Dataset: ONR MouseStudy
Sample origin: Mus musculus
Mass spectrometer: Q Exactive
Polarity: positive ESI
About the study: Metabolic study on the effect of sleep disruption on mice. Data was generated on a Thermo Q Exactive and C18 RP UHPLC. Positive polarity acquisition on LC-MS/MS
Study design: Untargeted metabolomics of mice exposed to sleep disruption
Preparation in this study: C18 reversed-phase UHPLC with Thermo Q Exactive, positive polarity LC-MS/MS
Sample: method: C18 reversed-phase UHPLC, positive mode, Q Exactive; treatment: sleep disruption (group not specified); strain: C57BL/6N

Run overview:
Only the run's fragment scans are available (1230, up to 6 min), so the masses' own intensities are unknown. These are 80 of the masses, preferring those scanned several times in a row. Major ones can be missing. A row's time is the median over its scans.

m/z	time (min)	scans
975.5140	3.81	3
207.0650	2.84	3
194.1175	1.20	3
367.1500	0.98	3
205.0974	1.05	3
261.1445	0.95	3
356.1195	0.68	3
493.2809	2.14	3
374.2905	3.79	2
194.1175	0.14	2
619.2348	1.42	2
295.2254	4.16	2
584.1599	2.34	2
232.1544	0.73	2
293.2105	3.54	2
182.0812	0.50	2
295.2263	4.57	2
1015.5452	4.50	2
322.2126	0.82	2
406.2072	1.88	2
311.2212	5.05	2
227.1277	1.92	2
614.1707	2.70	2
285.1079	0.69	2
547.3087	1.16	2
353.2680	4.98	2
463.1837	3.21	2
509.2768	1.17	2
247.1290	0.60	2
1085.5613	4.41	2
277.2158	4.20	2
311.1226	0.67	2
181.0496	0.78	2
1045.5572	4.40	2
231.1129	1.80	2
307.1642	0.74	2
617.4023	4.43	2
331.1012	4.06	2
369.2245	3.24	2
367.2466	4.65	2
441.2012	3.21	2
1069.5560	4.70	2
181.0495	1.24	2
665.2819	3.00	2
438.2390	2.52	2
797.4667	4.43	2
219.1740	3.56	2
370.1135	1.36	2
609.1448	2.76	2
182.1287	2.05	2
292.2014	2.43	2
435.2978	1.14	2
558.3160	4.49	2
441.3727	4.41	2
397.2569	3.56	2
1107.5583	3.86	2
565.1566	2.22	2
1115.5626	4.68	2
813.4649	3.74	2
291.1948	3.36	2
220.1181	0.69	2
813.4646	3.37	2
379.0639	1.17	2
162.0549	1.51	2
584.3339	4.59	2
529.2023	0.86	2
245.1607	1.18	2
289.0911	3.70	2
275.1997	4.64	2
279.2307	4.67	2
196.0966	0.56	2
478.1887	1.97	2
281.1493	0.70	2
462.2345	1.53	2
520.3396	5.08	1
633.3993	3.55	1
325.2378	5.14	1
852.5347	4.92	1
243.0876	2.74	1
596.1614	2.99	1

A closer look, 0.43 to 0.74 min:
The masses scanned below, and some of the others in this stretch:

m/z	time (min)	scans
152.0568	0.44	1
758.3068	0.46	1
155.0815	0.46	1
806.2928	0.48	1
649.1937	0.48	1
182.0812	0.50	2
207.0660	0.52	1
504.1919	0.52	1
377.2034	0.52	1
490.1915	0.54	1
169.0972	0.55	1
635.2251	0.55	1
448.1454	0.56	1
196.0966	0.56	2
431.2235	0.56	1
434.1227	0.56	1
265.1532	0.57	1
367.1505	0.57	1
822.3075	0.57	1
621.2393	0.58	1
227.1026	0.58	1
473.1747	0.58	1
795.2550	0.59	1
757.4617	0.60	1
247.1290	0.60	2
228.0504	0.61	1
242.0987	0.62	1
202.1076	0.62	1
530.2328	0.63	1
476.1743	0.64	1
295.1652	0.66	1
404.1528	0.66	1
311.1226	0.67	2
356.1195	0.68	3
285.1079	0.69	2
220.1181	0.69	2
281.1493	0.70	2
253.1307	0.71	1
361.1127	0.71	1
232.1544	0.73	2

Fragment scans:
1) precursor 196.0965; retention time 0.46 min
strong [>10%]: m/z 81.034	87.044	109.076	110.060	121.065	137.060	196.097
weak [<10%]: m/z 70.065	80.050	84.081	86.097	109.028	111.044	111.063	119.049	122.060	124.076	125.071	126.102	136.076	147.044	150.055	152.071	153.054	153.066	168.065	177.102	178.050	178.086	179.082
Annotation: Ion C10H14NO3+, likely [M+H]+ of C10H13NO3; structure open.
Peak formulas, by exact mass: 70.065 = C4H8N+ (loss of C6H6O3); 80.050 = C5H6N+ (loss of C5H8O3); 81.034 = C5H5O+ (loss of C5H9NO2); 84.081 = C5H10N+ (loss of C5H4O3); 87.044 = C4H7O2+ (loss of C6H7NO); 109.028 = C6H5O2+ (loss of C4H9NO); 110.060 = C6H8NO+ (loss of C4H6O2); 111.044 = C6H7O2+ (loss of C4H7NO); 119.049 = C8H7O+ (loss of C2H7NO2); 121.065 = C8H9O+ (loss of C2H5NO2); 122.060 = C7H8NO+ (loss of C3H6O2); 124.076 = C7H10NO+ (loss of C3H4O2); 136.076 = C8H10NO+ (loss of C2H4O2); 137.060 = C8H9O2+ (loss of C2H5NO); 147.044 = C9H7O2+; 150.055 = C8H8NO2+ (loss of C2H6O); 152.071 = C8H10NO2+ (loss of C2H4O); 153.054 = C8H9O3+ (loss of C2H5N); 168.065 = C8H10NO3+ (loss of C2H4); 178.086 = C10H12NO2+ (loss of H2O); 196.097 = C10H14NO3+ (precursor)

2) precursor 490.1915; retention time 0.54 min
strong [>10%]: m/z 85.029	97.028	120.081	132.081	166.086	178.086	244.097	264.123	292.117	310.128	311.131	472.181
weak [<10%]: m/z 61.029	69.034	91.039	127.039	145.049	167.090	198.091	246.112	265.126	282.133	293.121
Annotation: Ion C21H32NO12+, likely [M+H]+ of C21H31NO12; structure open. Likely class: Carboxylic acids and derivatives.
Peak formulas, by exact mass: 61.029 = C2H5O2+; 69.034 = C4H5O+; 85.029 = C4H5O2+; 91.039 = C3H7O3+; 97.028 = C5H5O2+; 120.081 = C8H10N+; 127.039 = C6H7O3+; 132.081 = C9H10N+; 145.049 = C6H9O4+; 166.086 = C9H12NO2+; 178.086 = C10H12NO2+; 198.091 = C13H12NO+; 244.097 = C14H14NO3+; 246.112 = C14H16NO3+; 264.123 = C14H18NO4+; 282.133 = C14H20NO5+; 292.117 = C15H18NO5+ (loss of C6H14O7); 310.128 = C15H20NO6+ (loss of C6H12O6); 472.181 = C21H30NO11+ (loss of H2O)
Candidates for C21H31NO12 [M+H]+, with the chance of each: O=C(O)C(Cc1ccccc1)NCC1(O)OCC(O)C(OC2OC(CO)C(O)C(O)C2O)C1O (0.24); O=C(O)C(Cc1ccccc1)NCC1(O)OC(CO)C(OC2OC(CO)C(O)C(O)C2O)C1O (in silico) (0.06); something else (0.70)

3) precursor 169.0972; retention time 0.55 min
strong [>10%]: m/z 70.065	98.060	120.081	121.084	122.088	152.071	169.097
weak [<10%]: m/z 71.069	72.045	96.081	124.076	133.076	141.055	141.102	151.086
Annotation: Ion C8H13N2O2+, likely [M+H]+ of C8H12N2O2; structure open. Likely class: Carboxylic acids and derivatives.
Peak formulas, by exact mass: 70.065 = C4H8N+ (loss of C4H5NO2); 72.045 = C3H6NO+ (loss of C5H7NO); 96.081 = C6H10N+ (loss of C2H3NO2); 98.060 = C5H8NO+ (loss of C3H5NO); 124.076 = C7H10NO+ (loss of CH3NO); 133.076 = C8H9N2+ (loss of 2 H2O); 141.102 = C7H13N2O+ (loss of CO); 151.086 = C8H11N2O+ (loss of H2O); 152.071 = C8H10NO2+ (loss of NH3); 169.097 = C8H13N2O2+ (precursor)
Candidates for C8H12N2O2 [M+H]+, with the chance of each: Cyclo(-Ala-Pro), CC1N=C(O)C2CCCN2C1=O (0.48); something else (0.52)

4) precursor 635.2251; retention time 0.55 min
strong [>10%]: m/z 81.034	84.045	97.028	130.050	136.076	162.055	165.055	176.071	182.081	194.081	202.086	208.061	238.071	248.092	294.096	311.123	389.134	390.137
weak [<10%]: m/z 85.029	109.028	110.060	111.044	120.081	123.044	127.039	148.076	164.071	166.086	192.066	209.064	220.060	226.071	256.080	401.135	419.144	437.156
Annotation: Losses from the precursor: C12H20O10 to 311.123. Small ions: 130.050 C5H8NO3+, 120.081 C8H10N+, 111.044 C6H7O2+, 85.029 C4H5O2+, 84.045 C4H6NO+.

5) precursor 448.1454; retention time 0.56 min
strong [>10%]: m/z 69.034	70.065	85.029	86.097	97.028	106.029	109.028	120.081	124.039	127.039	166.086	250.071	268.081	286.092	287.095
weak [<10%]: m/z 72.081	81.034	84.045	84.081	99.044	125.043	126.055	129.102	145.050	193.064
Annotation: Ion C18H26NO12+, likely [M+H]+ of C18H25NO12; structure open.
Peak formulas, by exact mass: 69.034 = C4H5O+; 70.065 = C4H8N+; 72.081 = C4H10N+; 81.034 = C5H5O+; 84.045 = C4H6NO+; 84.081 = C5H10N+; 85.029 = C4H5O2+; 86.097 = C5H12N+; 97.028 = C5H5O2+; 99.044 = C5H7O2+; 106.029 = C6H4NO+; 109.028 = C6H5O2+; 120.081 = C8H10N+; 124.039 = C6H6NO2+; 126.055 = C6H8NO2+; 127.039 = C6H7O3+; 145.050 = C6H9O4+; 166.086 = C9H12NO2+; 193.064 = C14H9O+; 250.071 = C12H12NO5+ (loss of C6H14O7); 268.081 = C12H14NO6+ (loss of C6H12O6); 286.092 = C12H16NO7+ (loss of C6H10O5)
Candidates for C18H25NO12 [M+H]+, with the chance of each: O=C(OCC1OC(OC2(CO)OC(CO)C(O)C2O)C(O)C(O)C1O)c1cccnc1 (in silico) (0.16); O=C(OCC1OC(OC2OC(CO)C(O)C(O)C2O)C(O)C(O)C1O)c1cccnc1 (in silico) (0.05); something else (0.79)

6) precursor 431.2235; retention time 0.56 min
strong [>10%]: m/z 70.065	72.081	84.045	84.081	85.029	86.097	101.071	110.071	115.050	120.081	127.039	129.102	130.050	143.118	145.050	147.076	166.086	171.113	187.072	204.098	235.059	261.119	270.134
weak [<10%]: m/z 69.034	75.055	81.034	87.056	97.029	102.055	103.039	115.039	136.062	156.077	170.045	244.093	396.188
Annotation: Ion C17H31N6O7+, likely [M+H]+ of C17H30N6O7; structure open. Likely class: Polypeptides. A better scan would help confirm this.
Peak formulas, by exact mass: 69.034 = C4H5O+; 70.065 = C4H8N+; 72.081 = C4H10N+; 75.055 = C2H7N2O+; 81.034 = C5H5O+; 84.045 = C4H6NO+; 84.081 = C5H10N+; 85.029 = C4H5O2+; 86.097 = C5H12N+; 87.056 = C3H7N2O+; 97.029 = C5H5O2+; 101.071 = C4H9N2O+; 102.055 = C4H8NO2+; 103.039 = C4H7O3+; 110.071 = C5H8N3+; 115.039 = C5H7O3+; 115.050 = C4H7N2O2+; 120.081 = C8H10N+; 127.039 = C6H7O3+; 129.102 = C6H13N2O+; 130.050 = C5H8NO3+; 136.062 = C5H6N5+; 143.118 = C7H15N2O+; 145.050 = C6H9O4+; 147.076 = C5H11N2O3+; 156.077 = C6H10N3O2+; 166.086 = C9H12NO2+; 170.045 = C7H8NO4+; 171.113 = C8H15N2O2+; 204.098 = C7H14N3O4+; 235.059 = C12H11O5+; 244.093 = C9H14N3O5+ (loss of C8H17N3O2); 261.119 = C9H17N4O5+ (loss of C8H14N2O2); 396.188 = C17H26N5O6+ (loss of H2O + NH3)
Candidates for C17H30N6O7 [M+H]+, with the chance of each: CC(C)CC(NC(=O)C(N)CC(N)=O)C(=O)NC(CCC(N)=O)C(=O)NCC(=O)O (0.07); CCC(C)C(NC(=O)C(N)CC(N)=O)C(=O)NC(CCC(N)=O)C(=O)NCC(=O)O (in silico) (0.04); something else (0.89)

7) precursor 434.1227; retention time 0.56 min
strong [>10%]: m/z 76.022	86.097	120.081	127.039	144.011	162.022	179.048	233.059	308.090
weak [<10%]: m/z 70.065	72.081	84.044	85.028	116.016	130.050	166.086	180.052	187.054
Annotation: Ion C16H24N3O9S+, likely [M+H]+ of C16H23N3O9S; structure open. Likely class: Carboxylic acids and derivatives.
Peak formulas, by exact mass: 70.065 = C4H8N+; 72.081 = C4H10N+; 76.022 = C2H6NS+; 84.044 = C4H6NO+; 85.028 = C4H5O2+; 86.097 = C5H12N+; 116.016 = C4H6NOS+; 120.081 = C8H10N+; 127.039 = C6H7O3+; 130.050 = C5H8NO3+; 144.011 = C5H6NO2S+; 162.022 = C5H8NO3S+; 166.086 = C9H12NO2+; 308.090 = C10H18N3O6S+ (loss of C6H6O3)

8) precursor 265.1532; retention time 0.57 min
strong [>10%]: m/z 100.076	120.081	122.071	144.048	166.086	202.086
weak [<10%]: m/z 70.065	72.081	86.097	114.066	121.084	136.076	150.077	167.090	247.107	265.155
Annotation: Ion C14H21N2O3+, likely [M+H]+ of C14H20N2O3; structure open. Likely class: Carboxylic acids and derivatives.
Peak formulas, by exact mass: 70.065 = C4H8N+ (loss of C10H13NO3); 72.081 = C4H10N+ (loss of C10H11NO3); 86.097 = C5H12N+ (loss of C9H9NO3); 100.076 = C5H10NO+ (loss of C9H11NO2); 120.081 = C8H10N+ (loss of C6H11NO3); 136.076 = C8H10NO+ (loss of C6H11NO2); 166.086 = C9H12NO2+ (loss of C5H9NO); 202.086 = C12H12NO2+; 265.155 = C14H21N2O3+ (precursor)
Candidates for C14H20N2O3 [M+H]+, with the chance of each: 2-[(4-amino-2-methylbutanoyl)amino]-3-phenylpropanoic acid, CC(CCN)C(=O)NC(Cc1ccccc1)C(=O)O (0.06); 2-(5-aminopentanoylamino)-3-phenylpropanoic acid, NCCCCC(=O)NC(Cc1ccccc1)C(=O)O (0.05); something else (0.89)

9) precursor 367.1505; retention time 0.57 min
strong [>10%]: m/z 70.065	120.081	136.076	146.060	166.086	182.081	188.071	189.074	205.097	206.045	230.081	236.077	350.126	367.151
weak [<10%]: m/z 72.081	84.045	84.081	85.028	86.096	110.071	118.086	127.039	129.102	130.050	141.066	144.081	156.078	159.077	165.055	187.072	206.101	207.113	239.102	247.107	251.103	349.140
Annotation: [M+H]+ of C17H22N2O7; a weak lead is 1-beta-D-Glucopyranosyl-L-tryptophan, NC(Cc1cn(C2OC(CO)C(O)C(O)C2O)c2ccccc12)C(=O)O or something close to it.
Peak formulas, by exact mass: 70.065 = C4H8N+; 72.081 = C4H10N+; 84.045 = C4H6NO+; 84.081 = C5H10N+; 85.028 = C4H5O2+; 86.096 = C5H12N+; 118.086 = C5H12NO2+; 120.081 = C8H10N+; 127.039 = C6H7O3+; 129.102 = C6H13N2O+; 130.050 = C5H8NO3+; 136.076 = C8H10NO+; 141.066 = C6H9N2O2+; 144.081 = C10H10N+; 146.060 = C9H8NO+; 159.077 = C6H11N2O3+; 165.055 = C9H9O3+; 166.086 = C9H12NO2+; 182.081 = C9H12NO3+ (loss of C8H11NO4); 187.072 = C7H11N2O4+ (loss of C10H12O3); 188.071 = C11H10NO2+ (loss of C6H13NO5); 205.097 = C11H13N2O2+ (loss of C6H10O5); 206.045 = C10H8NO4+ (loss of C7H15NO3); 207.113 = C11H15N2O2+ (loss of C6H8O5); 230.081 = C13H12NO3+ (loss of C4H11NO4); 236.077 = C8H14NO7+ (loss of C9H9N); 239.102 = C11H15N2O4+ (loss of C6H8O3); 247.107 = C13H15N2O3+ (loss of C4H8O4); 251.103 = C12H15N2O4+ (loss of C5H8O3); 349.140 = C17H21N2O6+ (loss of H2O); 367.151 = C17H23N2O7+ (precursor)

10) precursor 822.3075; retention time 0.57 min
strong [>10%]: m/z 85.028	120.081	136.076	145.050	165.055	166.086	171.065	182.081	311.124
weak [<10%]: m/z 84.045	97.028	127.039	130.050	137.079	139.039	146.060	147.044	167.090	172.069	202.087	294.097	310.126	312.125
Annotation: Small ions: 120.081 C8H10N+, 85.028 C4H5O2+, 84.045 C4H6NO+. Often a marker: 120.081 (phenylalanine immonium); isomers are possible.

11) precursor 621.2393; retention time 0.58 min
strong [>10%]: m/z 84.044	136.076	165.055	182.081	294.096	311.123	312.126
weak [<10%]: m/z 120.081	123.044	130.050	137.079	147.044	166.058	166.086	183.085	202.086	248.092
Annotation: Composition C28H37N4O12+; not identified further. Likely class: Carboxylic acids and derivatives.
Peak formulas, by exact mass: 84.044 = C4H6NO+; 120.081 = C8H10N+; 123.044 = C7H7O2+; 130.050 = C5H8NO3+; 136.076 = C8H10NO+; 147.044 = C9H7O2+; 165.055 = C9H9O3+; 166.086 = C9H12NO2+; 182.081 = C9H12NO3+; 202.086 = C12H12NO2+; 248.092 = C13H14NO4+; 294.096 = C14H16NO6+; 311.123 = C14H19N2O6+

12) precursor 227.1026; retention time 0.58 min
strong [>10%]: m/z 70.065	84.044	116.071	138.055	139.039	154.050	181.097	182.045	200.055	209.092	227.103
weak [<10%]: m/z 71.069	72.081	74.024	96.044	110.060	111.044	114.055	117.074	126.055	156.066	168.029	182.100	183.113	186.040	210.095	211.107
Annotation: Composition C10H15N2O4+; not identified further. Likely class: Carboxylic acids and derivatives.
Peak formulas, by exact mass: 70.065 = C4H8N+ (loss of C6H7NO4); 72.081 = C4H10N+ (loss of C6H5NO4); 74.024 = C2H4NO2+ (loss of C8H11NO2); 84.044 = C4H6NO+ (loss of C6H9NO3); 96.044 = C5H6NO+ (loss of C5H9NO3); 110.060 = C6H8NO+ (loss of C4H7NO3); 111.044 = C6H7O2+ (loss of C4H8N2O2); 114.055 = C5H8NO2+ (loss of C5H7NO2); 116.071 = C5H10NO2+ (loss of C5H5NO2); 126.055 = C6H8NO2+ (loss of C4H7NO2); 138.055 = C7H8NO2+ (loss of C3H7NO2); 139.039 = C7H7O3+ (loss of C3H8N2O); 154.050 = C7H8NO3+ (loss of C3H7NO); 156.066 = C7H10NO3+ (loss of C3H5NO); 168.029 = C7H6NO4+ (loss of C3H9N); 181.097 = C9H13N2O2+ (loss of CH2O2); 182.045 = C8H8NO4+ (loss of C2H7N); 183.113 = C9H15N2O2+ (loss of CO2); 209.092 = C10H13N2O3+ (loss of H2O); 227.103 = C10H15N2O4+ (precursor)

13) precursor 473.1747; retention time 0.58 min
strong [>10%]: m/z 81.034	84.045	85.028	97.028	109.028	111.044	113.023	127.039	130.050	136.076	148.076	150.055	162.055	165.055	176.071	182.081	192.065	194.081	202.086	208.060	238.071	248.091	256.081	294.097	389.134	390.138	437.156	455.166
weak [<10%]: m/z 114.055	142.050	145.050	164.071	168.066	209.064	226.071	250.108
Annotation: Ion C20H29N2O11+, likely [M+H]+ of C20H28N2O11; structure open. Likely class: Carboxylic acids and derivatives.
Peak formulas, by exact mass: 81.034 = C5H5O+; 84.045 = C4H6NO+; 85.028 = C4H5O2+; 97.028 = C5H5O2+; 109.028 = C6H5O2+; 111.044 = C6H7O2+; 113.023 = C5H5O3+; 114.055 = C5H8NO2+; 127.039 = C6H7O3+; 130.050 = C5H8NO3+; 136.076 = C8H10NO+; 142.050 = C6H8NO3+; 145.050 = C6H9O4+; 148.076 = C9H10NO+; 150.055 = C8H8NO2+; 162.055 = C9H8NO2+; 164.071 = C9H10NO2+; 165.055 = C9H9O3+; 168.066 = C8H10NO3+; 176.071 = C10H10NO2+; 182.081 = C9H12NO3+; 192.065 = C10H10NO3+; 194.081 = C10H12NO3+; 202.086 = C12H12NO2+; 208.060 = C10H10NO4+; 226.071 = C10H12NO5+; 238.071 = C11H12NO5+; 248.091 = C13H14NO4+; 250.108 = C13H16NO4+; 256.081 = C11H14NO6+; 294.097 = C14H16NO6+ (loss of C6H13NO5); 389.134 = C19H21N2O7+; 437.156 = C20H25N2O9+ (loss of 2 H2O); 455.166 = C20H27N2O10+ (loss of H2O)
Candidates for C20H28N2O11 [M+H]+, with the chance of each: O=C(CCC(NCC(=O)C(O)C(O)C(O)CO)C(=O)O)NC(Cc1ccc(O)cc1)C(=O)O (in silico) (0.12); something else (0.88)

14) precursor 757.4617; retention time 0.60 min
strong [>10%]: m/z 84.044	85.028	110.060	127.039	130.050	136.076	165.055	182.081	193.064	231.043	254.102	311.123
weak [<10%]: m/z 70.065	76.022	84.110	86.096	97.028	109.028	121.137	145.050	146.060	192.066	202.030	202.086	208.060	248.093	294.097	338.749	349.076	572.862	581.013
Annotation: Small ions: 130.050 C5H8NO3+, 86.096 C5H12N+, 85.028 C4H5O2+, 84.044 C4H6NO+, 70.065 C4H8N+.

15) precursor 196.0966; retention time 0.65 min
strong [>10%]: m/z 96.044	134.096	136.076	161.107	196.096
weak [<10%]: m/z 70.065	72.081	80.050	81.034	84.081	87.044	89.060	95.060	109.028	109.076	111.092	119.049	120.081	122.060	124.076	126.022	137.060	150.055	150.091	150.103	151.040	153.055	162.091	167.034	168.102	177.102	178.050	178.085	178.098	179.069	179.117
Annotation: Tentative composition C10H14NO3+.
Peak formulas, by exact mass: 70.065 = C4H8N+ (loss of C6H6O3); 72.081 = C4H10N+ (loss of C6H4O3); 80.050 = C5H6N+ (loss of C5H8O3); 81.034 = C5H5O+ (loss of C5H9NO2); 84.081 = C5H10N+ (loss of C5H4O3); 87.044 = C4H7O2+ (loss of C6H7NO); 89.060 = C4H9O2+ (loss of C6H5NO); 96.044 = C5H6NO+ (loss of C5H8O2); 109.028 = C6H5O2+ (loss of C4H9NO); 119.049 = C8H7O+ (loss of C2H7NO2); 120.081 = C8H10N+ (loss of C2H4O3); 122.060 = C7H8NO+ (loss of C3H6O2); 124.076 = C7H10NO+ (loss of C3H4O2); 134.096 = C9H12N+ (loss of CH2O3); 136.076 = C8H10NO+ (loss of C2H4O2); 137.060 = C8H9O2+ (loss of C2H5NO); 150.055 = C8H8NO2+ (loss of C2H6O); 150.091 = C9H12NO+ (loss of CH2O2); 151.040 = C8H7O3+ (loss of C2H7N); 153.055 = C8H9O3+ (loss of C2H5N); 168.102 = C9H14NO2+ (loss of CO); 178.085 = C10H12NO2+ (loss of H2O); 179.069 = C10H11O3+ (loss of NH3); 196.096 = C10H14NO3+ (precursor)

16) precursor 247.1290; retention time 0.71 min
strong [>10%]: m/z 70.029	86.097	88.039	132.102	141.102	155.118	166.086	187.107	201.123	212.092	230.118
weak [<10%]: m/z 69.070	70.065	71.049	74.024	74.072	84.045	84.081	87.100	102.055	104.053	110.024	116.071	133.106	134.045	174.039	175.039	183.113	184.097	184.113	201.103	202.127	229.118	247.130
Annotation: Composition C10H19N2O5+; not identified further.
Peak formulas, by exact mass: 69.070 = C5H9+ (loss of C5H10N2O5); 70.029 = C3H4NO+ (loss of C7H15NO4); 70.065 = C4H8N+ (loss of C6H11NO5); 71.049 = C4H7O+ (loss of C6H12N2O4); 74.024 = C2H4NO2+ (loss of C8H15NO3); 84.045 = C4H6NO+ (loss of C6H13NO4); 84.081 = C5H10N+ (loss of C5H9NO5); 86.097 = C5H12N+ (loss of C5H7NO5); 88.039 = C3H6NO2+ (loss of C7H13NO3); 102.055 = C4H8NO2+ (loss of C6H11NO3); 110.024 = C5H4NO2+; 116.071 = C5H10NO2+ (loss of C5H9NO3); 132.102 = C6H14NO2+ (loss of C4H5NO3); 134.045 = C4H8NO4+ (loss of C6H11NO); 141.102 = C7H13N2O+ (loss of C3H6O4); 155.118 = C8H15N2O+ (loss of C2H4O4); 166.086 = C9H12NO2+; 174.039 = C6H8NO5+ (loss of C4H11N); 183.113 = C9H15N2O2+ (loss of CH2O2 + H2O); 184.097 = C9H14NO3+ (loss of CH5NO2); 187.107 = C8H15N2O3+ (loss of C2H4O2); 201.123 = C9H17N2O3+ (loss of CH2O2); 212.092 = C10H14NO4+ (loss of H2O + NH3); 229.118 = C10H17N2O4+ (loss of H2O); 247.130 = C10H19N2O5+ (precursor)

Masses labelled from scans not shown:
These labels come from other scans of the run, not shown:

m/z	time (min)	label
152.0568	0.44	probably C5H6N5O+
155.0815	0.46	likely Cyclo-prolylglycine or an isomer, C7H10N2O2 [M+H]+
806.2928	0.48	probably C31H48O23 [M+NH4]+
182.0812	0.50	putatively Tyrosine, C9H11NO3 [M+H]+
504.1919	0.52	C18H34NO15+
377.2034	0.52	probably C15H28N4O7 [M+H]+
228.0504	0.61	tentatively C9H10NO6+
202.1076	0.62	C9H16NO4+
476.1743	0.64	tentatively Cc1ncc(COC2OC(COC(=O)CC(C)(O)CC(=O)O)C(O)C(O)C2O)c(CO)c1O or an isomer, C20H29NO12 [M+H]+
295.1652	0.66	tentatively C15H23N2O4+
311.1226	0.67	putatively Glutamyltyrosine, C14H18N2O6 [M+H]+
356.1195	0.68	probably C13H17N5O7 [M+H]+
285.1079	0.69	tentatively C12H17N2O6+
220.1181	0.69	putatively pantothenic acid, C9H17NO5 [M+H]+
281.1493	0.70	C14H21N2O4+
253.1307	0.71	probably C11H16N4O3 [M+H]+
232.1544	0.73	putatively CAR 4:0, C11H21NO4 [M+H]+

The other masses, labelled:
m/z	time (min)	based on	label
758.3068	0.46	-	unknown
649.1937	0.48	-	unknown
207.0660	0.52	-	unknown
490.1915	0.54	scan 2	probably C21H31NO12 [M+H]+
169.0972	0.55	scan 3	probably C8H12N2O2 [M+H]+
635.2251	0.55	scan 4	unknown
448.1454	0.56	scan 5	probably C18H25NO12 [M+H]+
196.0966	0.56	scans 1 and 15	probably C10H13NO3 [M+H]+
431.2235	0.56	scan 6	probably C17H30N6O7 [M+H]+
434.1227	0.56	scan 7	probably C16H23N3O9S [M+H]+
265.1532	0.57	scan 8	probably C14H20N2O3 [M+H]+
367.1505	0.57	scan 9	tentatively 1-beta-D-Glucopyranosyl-L-tryptophan or an isomer, C17H22N2O7 [M+H]+
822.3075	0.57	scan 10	unknown
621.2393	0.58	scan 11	C28H37N4O12+
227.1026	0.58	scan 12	C10H15N2O4+
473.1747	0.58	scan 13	probably C20H28N2O11 [M+H]+
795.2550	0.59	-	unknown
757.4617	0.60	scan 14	unknown
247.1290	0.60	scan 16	C10H19N2O5+
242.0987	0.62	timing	probably [M+Na]+ of the molecule that gives 220.1181 (putatively pantothenic acid)
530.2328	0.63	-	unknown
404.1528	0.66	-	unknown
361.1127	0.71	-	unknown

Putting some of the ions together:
- At 0.69 min, 2 masses probably come from one molecule, putatively pantothenic acid (C9H17NO5): 220.1181 [M+H]+ and 242.0987 [M+Na]+.